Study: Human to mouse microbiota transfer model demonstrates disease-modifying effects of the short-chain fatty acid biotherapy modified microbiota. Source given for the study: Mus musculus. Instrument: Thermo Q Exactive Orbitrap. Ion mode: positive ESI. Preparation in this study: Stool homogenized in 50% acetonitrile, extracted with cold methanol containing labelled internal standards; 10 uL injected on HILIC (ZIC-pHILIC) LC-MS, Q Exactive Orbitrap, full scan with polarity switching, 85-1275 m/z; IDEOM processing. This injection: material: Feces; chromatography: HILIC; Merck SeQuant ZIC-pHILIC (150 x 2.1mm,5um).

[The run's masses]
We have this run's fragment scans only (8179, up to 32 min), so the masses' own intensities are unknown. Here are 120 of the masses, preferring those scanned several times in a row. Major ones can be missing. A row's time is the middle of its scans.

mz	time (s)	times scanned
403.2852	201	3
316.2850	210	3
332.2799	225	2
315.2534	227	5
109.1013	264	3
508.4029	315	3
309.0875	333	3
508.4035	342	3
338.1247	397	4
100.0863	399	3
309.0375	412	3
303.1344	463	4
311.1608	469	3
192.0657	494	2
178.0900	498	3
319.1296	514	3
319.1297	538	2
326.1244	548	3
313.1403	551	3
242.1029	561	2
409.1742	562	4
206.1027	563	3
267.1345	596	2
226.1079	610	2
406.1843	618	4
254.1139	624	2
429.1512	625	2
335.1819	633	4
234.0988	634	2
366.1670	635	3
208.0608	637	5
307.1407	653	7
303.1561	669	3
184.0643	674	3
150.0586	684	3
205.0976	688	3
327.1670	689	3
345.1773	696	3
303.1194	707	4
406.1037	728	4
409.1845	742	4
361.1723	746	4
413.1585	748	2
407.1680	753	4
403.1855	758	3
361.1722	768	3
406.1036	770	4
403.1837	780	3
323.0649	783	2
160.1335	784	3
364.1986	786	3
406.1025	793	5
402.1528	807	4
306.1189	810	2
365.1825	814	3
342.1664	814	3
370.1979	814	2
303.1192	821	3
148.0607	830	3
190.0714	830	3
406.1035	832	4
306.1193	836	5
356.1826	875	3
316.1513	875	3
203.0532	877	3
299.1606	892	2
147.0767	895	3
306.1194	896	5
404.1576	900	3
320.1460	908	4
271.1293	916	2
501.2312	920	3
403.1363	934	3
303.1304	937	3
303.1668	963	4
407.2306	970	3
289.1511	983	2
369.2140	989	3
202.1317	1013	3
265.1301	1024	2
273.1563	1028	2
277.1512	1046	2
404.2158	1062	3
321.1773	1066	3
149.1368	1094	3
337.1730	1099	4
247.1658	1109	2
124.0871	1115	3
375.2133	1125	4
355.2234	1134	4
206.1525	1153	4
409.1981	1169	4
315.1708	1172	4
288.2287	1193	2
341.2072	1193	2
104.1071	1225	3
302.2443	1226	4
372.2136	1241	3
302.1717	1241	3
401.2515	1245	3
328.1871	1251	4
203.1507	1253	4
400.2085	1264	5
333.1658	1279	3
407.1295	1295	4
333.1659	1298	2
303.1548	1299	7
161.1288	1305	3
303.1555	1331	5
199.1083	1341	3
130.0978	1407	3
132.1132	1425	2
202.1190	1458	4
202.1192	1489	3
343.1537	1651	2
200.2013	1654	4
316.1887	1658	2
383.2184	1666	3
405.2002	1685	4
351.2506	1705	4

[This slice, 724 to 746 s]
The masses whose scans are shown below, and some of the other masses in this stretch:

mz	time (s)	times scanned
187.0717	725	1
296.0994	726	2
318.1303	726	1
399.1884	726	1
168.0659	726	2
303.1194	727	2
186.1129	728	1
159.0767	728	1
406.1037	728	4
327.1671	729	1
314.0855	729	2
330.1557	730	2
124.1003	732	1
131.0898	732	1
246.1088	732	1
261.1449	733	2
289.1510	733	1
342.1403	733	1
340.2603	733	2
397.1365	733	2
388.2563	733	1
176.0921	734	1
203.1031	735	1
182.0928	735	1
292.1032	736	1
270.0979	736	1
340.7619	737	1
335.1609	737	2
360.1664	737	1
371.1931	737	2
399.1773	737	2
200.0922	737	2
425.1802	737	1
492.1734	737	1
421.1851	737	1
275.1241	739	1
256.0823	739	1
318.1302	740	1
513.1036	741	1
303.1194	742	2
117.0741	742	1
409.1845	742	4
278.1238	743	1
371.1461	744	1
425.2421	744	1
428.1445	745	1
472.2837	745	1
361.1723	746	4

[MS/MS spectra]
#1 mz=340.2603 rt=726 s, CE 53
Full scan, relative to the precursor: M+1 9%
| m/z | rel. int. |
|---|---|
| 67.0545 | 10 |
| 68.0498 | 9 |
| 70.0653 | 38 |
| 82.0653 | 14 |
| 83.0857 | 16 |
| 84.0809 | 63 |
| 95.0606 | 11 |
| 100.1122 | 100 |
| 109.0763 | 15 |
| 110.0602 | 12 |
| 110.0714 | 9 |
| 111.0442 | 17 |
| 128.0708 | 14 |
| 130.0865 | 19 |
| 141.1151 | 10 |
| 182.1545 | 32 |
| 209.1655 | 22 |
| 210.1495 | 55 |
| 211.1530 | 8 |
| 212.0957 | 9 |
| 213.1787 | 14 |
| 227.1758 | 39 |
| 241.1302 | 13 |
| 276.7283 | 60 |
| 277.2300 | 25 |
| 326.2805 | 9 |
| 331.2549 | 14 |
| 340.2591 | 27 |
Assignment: Low-mass fragments fit 130.0865 C6H12NO2+, 111.0442 C6H7O2+, 100.1122 C6H14N+, 84.0809 C5H10N+, 70.0653 C4H8N+.

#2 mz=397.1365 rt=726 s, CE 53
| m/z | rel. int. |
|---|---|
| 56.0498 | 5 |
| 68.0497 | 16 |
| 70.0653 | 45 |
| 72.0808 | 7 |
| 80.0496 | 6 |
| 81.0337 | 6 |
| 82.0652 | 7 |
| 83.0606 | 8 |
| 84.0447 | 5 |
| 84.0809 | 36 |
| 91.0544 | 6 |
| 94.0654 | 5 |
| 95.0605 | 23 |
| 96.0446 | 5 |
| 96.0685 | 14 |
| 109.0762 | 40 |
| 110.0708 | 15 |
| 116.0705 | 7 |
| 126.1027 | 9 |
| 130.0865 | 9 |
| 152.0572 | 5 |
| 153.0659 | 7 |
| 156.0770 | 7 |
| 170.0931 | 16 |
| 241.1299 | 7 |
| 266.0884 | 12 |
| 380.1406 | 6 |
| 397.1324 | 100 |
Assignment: Low-mass fragments fit 109.0762 C6H9N2+, 95.0605 C5H7N2+, 84.0809 C5H10N+, 70.0653 C4H8N+, 68.0497 C4H6N+. Ranked ion formulas (unconfirmed): C16H21N4O8+, score 0.30.

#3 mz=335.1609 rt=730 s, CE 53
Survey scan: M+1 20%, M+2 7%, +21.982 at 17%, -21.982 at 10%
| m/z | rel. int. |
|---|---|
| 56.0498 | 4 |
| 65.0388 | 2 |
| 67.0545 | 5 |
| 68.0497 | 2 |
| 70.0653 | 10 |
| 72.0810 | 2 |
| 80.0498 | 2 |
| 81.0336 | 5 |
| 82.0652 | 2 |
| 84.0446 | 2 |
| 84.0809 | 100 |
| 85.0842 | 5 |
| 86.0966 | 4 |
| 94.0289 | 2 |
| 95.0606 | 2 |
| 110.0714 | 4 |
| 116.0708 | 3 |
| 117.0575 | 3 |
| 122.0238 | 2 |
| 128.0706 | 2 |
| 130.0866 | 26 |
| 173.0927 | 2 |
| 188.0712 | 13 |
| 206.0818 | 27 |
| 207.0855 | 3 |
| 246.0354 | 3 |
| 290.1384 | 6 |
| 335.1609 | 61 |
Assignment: Low-mass fragments fit 130.0866 C6H12NO2+, 84.0809 C5H10N+, 70.0653 C4H8N+, 67.0545 C5H7+. Ranked ion formulas (unconfirmed): C17H23N2O5+, score 0.72. The first would be C17H22N2O5 as [M+H]+. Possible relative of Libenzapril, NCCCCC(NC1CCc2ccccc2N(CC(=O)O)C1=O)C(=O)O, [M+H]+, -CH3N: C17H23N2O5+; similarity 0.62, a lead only.

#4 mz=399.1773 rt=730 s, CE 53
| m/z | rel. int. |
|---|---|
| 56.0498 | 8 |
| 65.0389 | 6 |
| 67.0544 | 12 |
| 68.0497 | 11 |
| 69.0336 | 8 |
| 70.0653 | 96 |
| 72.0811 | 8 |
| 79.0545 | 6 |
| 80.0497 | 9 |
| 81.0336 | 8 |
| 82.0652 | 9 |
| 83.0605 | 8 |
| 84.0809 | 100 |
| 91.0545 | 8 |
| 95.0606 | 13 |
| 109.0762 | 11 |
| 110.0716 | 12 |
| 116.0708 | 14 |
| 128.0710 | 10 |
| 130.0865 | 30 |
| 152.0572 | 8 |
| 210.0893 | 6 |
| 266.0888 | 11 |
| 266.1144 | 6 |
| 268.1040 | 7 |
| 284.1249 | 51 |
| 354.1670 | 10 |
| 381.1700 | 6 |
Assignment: Ranked ion formulas (unconfirmed): C18H27N2O8+, score 0.70. The first would be C18H26N2O8 as [M+H]+. If C18H27N2O8+: assigned ions: 130.0865 C6H12NO2+, 116.0708 C5H10NO2+, 95.0606 C5H7N2+, 84.0809 C5H10N+, 70.0653 C4H8N+, 67.0544 C5H7+. The spectrum may be mixed.

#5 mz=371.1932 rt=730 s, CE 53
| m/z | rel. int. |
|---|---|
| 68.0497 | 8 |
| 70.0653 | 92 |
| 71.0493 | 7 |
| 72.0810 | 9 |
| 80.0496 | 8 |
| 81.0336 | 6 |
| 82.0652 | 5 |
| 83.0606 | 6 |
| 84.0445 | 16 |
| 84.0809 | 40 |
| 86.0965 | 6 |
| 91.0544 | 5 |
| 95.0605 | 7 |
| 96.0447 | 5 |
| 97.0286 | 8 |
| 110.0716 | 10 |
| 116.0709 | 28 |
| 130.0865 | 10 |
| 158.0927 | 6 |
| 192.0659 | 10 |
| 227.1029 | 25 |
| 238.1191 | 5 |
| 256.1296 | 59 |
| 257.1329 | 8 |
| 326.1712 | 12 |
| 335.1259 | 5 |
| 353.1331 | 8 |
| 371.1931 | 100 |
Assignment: Low-mass fragments fit 116.0709 C5H10NO2+, 110.0716 C5H8N3+, 84.0809 C5H10N+, 84.0445 C4H6NO+, 70.0653 C4H8N+. Ranked ion formulas (unconfirmed): C16H27N4O6+, score 0.76. The first would be C16H26N4O6 as [M+H]+. The spectrum may be mixed.

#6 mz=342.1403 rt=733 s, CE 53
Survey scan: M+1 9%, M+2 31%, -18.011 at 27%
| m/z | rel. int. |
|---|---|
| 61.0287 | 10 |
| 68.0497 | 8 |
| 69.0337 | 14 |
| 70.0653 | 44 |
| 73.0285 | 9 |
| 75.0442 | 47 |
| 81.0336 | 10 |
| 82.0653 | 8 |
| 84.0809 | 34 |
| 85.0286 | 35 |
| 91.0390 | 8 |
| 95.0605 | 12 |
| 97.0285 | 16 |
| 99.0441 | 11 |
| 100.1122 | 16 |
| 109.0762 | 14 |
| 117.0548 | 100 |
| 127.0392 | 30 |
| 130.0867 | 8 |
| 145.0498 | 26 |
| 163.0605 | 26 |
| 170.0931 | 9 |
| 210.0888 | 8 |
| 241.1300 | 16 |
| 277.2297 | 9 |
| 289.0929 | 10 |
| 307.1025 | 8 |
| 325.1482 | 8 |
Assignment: Fragments: 117.0548 C5H9O3+, 85.0286 C4H5O2+, 75.0442 C3H7O2+. Ion formula C12H24NO10+; adduct and structure open. Confidence 0.97.

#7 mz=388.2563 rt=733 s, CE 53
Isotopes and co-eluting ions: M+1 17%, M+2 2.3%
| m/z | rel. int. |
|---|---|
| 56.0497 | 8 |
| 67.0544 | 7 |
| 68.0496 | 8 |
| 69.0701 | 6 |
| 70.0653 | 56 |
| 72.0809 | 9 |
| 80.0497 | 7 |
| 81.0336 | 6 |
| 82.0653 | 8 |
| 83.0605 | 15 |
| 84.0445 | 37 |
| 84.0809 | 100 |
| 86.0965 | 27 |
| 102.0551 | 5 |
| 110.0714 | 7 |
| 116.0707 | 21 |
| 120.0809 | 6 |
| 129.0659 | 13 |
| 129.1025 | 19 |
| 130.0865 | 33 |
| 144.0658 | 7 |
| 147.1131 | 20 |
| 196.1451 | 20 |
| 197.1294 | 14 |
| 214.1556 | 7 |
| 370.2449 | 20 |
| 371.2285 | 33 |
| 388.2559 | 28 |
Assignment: Losses from the precursor: H2O to 370.2449. Likely formula C17H33N5O5 ([M+H]+, ion C17H34N5O5+). Confidence 0.95. Likely class: Polypeptides.
Possible structures for C17H33N5O5 [M+H]+ (probability):
  glutaminylisoleucyllysine, CCC(C)C(NC(=O)C(N)CCC(N)=O)C(=O)NC(CCCCN)C(=O)O 0.16
  glutaminylleucyllysine, CC(C)CC(NC(=O)C(N)CCC(N)=O)C(=O)NC(CCCCN)C(=O)O 0.14
  not listed 0.70

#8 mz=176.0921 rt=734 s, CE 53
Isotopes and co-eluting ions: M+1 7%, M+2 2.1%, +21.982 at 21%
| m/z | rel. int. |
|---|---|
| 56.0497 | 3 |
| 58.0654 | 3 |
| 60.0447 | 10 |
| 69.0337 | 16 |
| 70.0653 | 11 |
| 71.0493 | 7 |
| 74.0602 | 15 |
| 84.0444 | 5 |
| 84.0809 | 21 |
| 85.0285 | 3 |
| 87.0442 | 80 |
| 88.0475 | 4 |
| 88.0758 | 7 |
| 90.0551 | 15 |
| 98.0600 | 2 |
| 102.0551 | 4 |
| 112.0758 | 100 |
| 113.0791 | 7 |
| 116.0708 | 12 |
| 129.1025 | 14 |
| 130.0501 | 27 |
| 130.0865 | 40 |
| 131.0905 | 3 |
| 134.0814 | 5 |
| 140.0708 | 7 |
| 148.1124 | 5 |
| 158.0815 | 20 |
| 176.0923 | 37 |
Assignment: [M+H]+ of C7H13NO4; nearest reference CC(NCCCC(=O)O)C(=O)O, or a close isomer.

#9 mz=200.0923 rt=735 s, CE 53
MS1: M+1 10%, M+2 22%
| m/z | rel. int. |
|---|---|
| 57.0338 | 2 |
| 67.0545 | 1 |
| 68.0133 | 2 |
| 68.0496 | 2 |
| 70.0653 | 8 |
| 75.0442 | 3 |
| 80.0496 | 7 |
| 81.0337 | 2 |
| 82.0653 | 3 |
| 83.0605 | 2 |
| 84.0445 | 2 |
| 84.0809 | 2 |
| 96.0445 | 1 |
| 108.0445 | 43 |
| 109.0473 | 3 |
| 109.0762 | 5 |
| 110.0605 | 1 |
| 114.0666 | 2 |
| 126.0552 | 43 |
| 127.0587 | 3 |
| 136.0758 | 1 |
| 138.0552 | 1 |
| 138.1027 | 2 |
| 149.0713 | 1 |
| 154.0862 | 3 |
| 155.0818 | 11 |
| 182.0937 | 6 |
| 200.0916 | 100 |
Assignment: Fragments: 126.0552 C6H8NO2+, 108.0445 C6H6NO+, 82.0653 C5H8N+, 80.0496 C5H6N+, 75.0442 C3H7O2+, 70.0653 C4H8N+. Ion formula C9H14NO4+; adduct and structure open. Confidence 0.99.

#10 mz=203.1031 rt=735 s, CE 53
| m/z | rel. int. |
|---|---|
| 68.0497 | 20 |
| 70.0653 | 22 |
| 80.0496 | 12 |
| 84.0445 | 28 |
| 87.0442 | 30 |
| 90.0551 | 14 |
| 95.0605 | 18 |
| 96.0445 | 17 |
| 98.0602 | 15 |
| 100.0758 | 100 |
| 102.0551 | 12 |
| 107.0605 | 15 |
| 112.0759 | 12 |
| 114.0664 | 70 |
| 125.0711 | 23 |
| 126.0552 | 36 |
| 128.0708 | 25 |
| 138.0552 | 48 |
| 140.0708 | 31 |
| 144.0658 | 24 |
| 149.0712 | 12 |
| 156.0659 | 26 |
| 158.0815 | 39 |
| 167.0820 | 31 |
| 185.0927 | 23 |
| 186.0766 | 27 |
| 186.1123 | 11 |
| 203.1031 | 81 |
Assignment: Assigned ions: 167.0820 C8H11N2O2+, 158.0815 C7H12NO3+, 140.0708 C7H10NO2+, 138.0552 C7H8NO2+, 126.0552 C6H8NO2+, 100.0758 C5H10NO+. Ion formula C8H15N2O4+; adduct and structure open. Confidence 0.94.

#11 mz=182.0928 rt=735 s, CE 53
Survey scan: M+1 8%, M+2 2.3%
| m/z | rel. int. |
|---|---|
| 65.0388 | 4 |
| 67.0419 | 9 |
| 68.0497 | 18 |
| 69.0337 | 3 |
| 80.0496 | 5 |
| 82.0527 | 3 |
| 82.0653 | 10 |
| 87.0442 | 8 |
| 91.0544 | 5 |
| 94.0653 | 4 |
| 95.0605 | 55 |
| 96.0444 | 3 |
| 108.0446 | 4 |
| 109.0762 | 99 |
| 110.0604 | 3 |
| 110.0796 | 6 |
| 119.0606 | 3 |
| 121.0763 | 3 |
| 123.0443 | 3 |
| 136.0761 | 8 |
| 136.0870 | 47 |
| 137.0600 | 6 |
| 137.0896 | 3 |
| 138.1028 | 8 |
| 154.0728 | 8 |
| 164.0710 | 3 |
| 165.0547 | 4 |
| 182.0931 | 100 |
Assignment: Peaks explained: 109.0762 C6H9N2+, 95.0605 C5H7N2+. Likely formula C8H11N3O2 ([M+H]+, ion C8H12N3O2+). Confidence 0.96.
Possible structures for C8H11N3O2 [M+H]+ (probability):
  CC1NC(C(=O)O)Cc2[nH]cnc21 0.36
  CC1(C(=O)O)Cc2nc[nH]c2CN1 0.10
  CC1(C(=O)O)NCCc2[nH]cnc21 0.04
  Cn1cnc2c1CC(C(=O)O)NC2 0.03
  not listed 0.47

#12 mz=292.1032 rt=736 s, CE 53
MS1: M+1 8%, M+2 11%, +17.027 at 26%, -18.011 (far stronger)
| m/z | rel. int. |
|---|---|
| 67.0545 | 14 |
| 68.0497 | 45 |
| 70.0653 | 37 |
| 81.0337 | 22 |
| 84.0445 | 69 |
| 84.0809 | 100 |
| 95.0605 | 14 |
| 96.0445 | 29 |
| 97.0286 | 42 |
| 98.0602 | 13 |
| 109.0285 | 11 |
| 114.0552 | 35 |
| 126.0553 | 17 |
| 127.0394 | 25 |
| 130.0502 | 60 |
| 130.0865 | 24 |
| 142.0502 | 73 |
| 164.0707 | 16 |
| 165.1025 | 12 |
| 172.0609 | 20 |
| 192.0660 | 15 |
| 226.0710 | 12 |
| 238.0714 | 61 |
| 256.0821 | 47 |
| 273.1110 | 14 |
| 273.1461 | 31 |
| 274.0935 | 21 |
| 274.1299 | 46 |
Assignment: Ion formula C11H18NO8+; adduct and structure open. Confidence 1.00.

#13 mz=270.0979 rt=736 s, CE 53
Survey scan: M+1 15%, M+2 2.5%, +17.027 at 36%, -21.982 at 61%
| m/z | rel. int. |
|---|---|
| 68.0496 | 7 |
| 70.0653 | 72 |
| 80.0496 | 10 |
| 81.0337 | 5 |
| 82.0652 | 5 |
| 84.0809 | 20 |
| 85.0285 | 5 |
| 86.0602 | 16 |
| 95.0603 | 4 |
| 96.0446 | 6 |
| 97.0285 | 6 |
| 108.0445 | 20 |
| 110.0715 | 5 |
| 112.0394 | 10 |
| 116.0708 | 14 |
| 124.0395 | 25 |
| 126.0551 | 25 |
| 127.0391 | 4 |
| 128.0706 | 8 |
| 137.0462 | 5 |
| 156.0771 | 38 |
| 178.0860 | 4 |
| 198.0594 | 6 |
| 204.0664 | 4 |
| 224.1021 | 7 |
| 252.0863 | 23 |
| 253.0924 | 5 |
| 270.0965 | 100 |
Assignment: Losses from the precursor: H2O to 252.0863, C6H10O4 to 124.0395, C6H10O5 to 108.0445. Ion formula probably C12H16NO6+. Confidence 0.59.
Possible structures for C12H15NO6 [M+H]+ (probability):
  CC1(C)OC(=O)C(=CN2CCCC2C(=O)O)C(=O)O1 0.15
  O=C(O)C1CCCN1Cc1oc(CO)cc(=O)c1O 0.03
  not listed 0.82

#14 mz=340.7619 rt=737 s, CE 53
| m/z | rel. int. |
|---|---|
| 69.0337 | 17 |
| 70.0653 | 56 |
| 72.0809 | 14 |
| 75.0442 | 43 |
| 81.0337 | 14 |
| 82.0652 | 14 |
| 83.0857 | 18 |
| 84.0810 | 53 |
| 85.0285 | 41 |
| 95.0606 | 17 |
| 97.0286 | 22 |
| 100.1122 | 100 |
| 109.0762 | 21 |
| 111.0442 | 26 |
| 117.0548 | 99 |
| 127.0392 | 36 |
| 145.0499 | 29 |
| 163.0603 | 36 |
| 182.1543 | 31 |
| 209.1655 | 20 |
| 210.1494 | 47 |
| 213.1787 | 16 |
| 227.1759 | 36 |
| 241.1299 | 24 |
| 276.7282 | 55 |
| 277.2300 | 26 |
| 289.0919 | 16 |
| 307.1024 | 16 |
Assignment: Low-mass fragments fit 117.0548 C5H9O3+, 100.1122 C6H14N+, 84.0810 C5H10N+, 75.0442 C3H7O2+, 70.0653 C4H8N+. The spectrum may be mixed.

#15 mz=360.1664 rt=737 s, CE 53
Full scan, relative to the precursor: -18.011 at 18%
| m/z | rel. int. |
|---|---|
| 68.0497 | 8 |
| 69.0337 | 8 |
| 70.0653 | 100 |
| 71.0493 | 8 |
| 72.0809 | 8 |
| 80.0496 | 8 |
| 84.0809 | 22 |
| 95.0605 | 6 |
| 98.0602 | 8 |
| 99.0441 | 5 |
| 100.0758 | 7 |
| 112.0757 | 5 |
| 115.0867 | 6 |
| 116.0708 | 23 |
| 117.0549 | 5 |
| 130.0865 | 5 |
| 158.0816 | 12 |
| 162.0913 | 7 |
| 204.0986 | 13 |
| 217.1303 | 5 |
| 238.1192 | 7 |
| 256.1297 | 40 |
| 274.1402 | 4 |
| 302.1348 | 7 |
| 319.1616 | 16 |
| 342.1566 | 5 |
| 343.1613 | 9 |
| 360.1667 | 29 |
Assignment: Low-mass fragments fit 158.0816 C7H12NO3+, 116.0708 C5H10NO2+, 98.0602 C5H8NO+, 84.0809 C5H10N+, 70.0653 C4H8N+.

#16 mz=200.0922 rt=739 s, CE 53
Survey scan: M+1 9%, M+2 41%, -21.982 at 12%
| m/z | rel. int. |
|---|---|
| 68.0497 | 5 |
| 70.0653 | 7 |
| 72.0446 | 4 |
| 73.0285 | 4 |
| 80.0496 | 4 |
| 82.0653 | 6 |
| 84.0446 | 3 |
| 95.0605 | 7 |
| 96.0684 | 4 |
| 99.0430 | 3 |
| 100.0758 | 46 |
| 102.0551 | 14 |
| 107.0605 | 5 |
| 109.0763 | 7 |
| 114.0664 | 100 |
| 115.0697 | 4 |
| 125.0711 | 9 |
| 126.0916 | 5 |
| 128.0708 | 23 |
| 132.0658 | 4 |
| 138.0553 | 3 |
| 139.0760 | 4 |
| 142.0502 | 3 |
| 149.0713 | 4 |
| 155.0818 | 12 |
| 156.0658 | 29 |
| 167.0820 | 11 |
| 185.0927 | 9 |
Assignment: Ion formula probably C9H14NO4+.

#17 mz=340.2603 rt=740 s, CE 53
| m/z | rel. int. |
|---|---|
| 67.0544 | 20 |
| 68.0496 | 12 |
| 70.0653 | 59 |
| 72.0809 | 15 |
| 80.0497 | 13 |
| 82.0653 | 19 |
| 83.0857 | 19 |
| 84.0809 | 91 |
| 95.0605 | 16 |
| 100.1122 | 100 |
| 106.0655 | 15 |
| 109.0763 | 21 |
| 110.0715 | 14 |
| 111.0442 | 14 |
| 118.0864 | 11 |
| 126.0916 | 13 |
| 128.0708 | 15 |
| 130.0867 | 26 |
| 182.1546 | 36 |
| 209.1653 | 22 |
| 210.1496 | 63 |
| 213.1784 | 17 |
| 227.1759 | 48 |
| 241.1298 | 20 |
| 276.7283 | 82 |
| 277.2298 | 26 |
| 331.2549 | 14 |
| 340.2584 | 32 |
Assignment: Low-mass fragments fit 130.0867 C6H12NO2+, 109.0763 C6H9N2+, 100.1122 C6H14N+, 84.0809 C5H10N+, 70.0653 C4H8N+. The spectrum may be mixed.

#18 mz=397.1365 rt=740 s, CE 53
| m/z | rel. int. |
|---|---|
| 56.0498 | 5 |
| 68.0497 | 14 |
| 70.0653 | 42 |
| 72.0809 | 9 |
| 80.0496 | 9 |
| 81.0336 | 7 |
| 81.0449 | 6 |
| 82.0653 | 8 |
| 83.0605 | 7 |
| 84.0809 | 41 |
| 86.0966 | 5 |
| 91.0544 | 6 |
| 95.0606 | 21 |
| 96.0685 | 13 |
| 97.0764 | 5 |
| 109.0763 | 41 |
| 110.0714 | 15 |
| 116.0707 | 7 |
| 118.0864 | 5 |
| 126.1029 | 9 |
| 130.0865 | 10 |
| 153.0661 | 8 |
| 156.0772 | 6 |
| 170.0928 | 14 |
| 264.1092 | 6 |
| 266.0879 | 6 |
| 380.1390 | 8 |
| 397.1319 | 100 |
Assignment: Low-mass fragments fit 110.0714 C5H8N3+, 109.0763 C6H9N2+, 95.0606 C5H7N2+, 84.0809 C5H10N+, 70.0653 C4H8N+. Ranked ion formulas (unconfirmed): C16H21N4O8+, score 0.31.

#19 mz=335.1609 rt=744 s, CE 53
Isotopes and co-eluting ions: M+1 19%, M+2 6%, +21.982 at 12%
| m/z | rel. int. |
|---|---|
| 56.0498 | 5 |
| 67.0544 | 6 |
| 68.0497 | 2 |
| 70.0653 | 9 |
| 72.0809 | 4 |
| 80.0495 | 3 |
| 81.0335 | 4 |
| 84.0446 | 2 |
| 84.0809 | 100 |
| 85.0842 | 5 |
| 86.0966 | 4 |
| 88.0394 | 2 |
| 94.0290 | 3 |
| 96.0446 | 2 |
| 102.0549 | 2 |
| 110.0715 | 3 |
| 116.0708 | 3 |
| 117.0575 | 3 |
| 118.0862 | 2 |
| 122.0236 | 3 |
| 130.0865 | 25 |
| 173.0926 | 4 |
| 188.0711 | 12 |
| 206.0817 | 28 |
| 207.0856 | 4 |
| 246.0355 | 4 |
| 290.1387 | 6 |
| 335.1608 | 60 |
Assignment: Ranked ion formulas (unconfirmed): C17H23N2O5+, score 0.70. The first would be C17H22N2O5 as [M+H]+. If C17H23N2O5+: fragment formulas: 206.0817 C11H12NO3+, 188.0711 C11H10NO2+, 130.0865 C6H12NO2+, 84.0809 C5H10N+. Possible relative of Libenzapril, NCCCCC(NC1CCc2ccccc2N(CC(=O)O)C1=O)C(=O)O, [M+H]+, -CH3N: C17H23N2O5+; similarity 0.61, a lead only.

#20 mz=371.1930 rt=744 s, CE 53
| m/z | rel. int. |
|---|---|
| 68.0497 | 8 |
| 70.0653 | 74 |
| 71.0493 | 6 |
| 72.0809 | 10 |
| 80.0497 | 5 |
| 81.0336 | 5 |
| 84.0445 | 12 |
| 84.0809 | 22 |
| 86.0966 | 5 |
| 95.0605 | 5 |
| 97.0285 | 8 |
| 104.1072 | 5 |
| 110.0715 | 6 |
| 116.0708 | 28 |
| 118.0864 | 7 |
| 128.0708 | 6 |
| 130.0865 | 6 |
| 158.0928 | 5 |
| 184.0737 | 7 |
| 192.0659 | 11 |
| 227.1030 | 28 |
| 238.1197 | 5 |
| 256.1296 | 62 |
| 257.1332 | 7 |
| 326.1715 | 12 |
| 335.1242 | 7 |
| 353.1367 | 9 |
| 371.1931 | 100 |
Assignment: Low-mass fragments fit 116.0708 C5H10NO2+, 84.0809 C5H10N+, 84.0445 C4H6NO+, 72.0809 C4H10N+, 70.0653 C4H8N+. Ranked ion formulas (unconfirmed): C16H27N4O6+, score 0.62. The first would be C16H26N4O6 as [M+H]+. The spectrum may be mixed.

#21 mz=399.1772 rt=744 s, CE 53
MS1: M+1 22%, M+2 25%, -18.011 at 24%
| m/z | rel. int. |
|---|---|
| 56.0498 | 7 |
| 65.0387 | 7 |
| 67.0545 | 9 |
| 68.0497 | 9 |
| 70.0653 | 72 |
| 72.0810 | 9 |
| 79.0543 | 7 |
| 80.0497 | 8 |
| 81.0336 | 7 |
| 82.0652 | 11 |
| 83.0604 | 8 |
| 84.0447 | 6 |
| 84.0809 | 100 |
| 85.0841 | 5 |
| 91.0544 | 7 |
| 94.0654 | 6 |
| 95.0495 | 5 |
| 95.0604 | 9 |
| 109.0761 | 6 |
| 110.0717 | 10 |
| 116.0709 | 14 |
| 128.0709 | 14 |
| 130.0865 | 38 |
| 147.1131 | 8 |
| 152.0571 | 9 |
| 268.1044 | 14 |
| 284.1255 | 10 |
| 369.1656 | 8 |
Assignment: Low-mass fragments fit 130.0865 C6H12NO2+, 128.0709 C6H10NO2+, 116.0709 C5H10NO2+, 84.0809 C5H10N+, 70.0653 C4H8N+. Ranked ion formulas (unconfirmed): C18H27N2O8+, score 0.40.

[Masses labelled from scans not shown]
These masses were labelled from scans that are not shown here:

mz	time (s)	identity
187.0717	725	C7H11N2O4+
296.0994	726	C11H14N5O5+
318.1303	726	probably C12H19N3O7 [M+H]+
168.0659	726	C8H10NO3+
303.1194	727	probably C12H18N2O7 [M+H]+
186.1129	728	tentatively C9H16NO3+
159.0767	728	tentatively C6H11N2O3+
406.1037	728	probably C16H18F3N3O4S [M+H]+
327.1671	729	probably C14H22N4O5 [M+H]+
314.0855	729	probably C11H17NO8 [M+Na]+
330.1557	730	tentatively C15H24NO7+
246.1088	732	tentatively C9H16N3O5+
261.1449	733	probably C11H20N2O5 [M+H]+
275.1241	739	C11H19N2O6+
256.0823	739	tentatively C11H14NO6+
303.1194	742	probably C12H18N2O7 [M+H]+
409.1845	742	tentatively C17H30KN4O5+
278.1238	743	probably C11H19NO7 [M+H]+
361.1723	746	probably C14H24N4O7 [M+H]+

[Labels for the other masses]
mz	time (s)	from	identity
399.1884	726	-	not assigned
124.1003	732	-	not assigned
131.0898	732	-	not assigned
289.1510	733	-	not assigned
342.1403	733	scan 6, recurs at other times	C12H24NO10+ (perhaps background, or a peak's tail)
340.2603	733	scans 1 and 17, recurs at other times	not assigned (perhaps background, or a peak's tail)
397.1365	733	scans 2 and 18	not assigned
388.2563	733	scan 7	probably C17H33N5O5 [M+H]+
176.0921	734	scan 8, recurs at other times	tentatively CC(NCCCC(=O)O)C(=O)O or an isomer, C7H13NO4 [M+H]+ (perhaps background, or a peak's tail)
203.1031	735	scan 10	C8H15N2O4+
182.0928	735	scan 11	probably C8H11N3O2 [M+H]+
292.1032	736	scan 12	C11H18NO8+
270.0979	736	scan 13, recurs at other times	tentatively C12H16NO6+ (perhaps background, or a peak's tail)
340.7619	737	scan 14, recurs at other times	not assigned (perhaps background, or a peak's tail)
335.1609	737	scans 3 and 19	not assigned
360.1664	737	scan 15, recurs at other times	not assigned (perhaps background, or a peak's tail)
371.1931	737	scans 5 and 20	not assigned
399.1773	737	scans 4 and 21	not assigned
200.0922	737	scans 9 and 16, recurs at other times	C9H14NO4+ (perhaps background, or a peak's tail)
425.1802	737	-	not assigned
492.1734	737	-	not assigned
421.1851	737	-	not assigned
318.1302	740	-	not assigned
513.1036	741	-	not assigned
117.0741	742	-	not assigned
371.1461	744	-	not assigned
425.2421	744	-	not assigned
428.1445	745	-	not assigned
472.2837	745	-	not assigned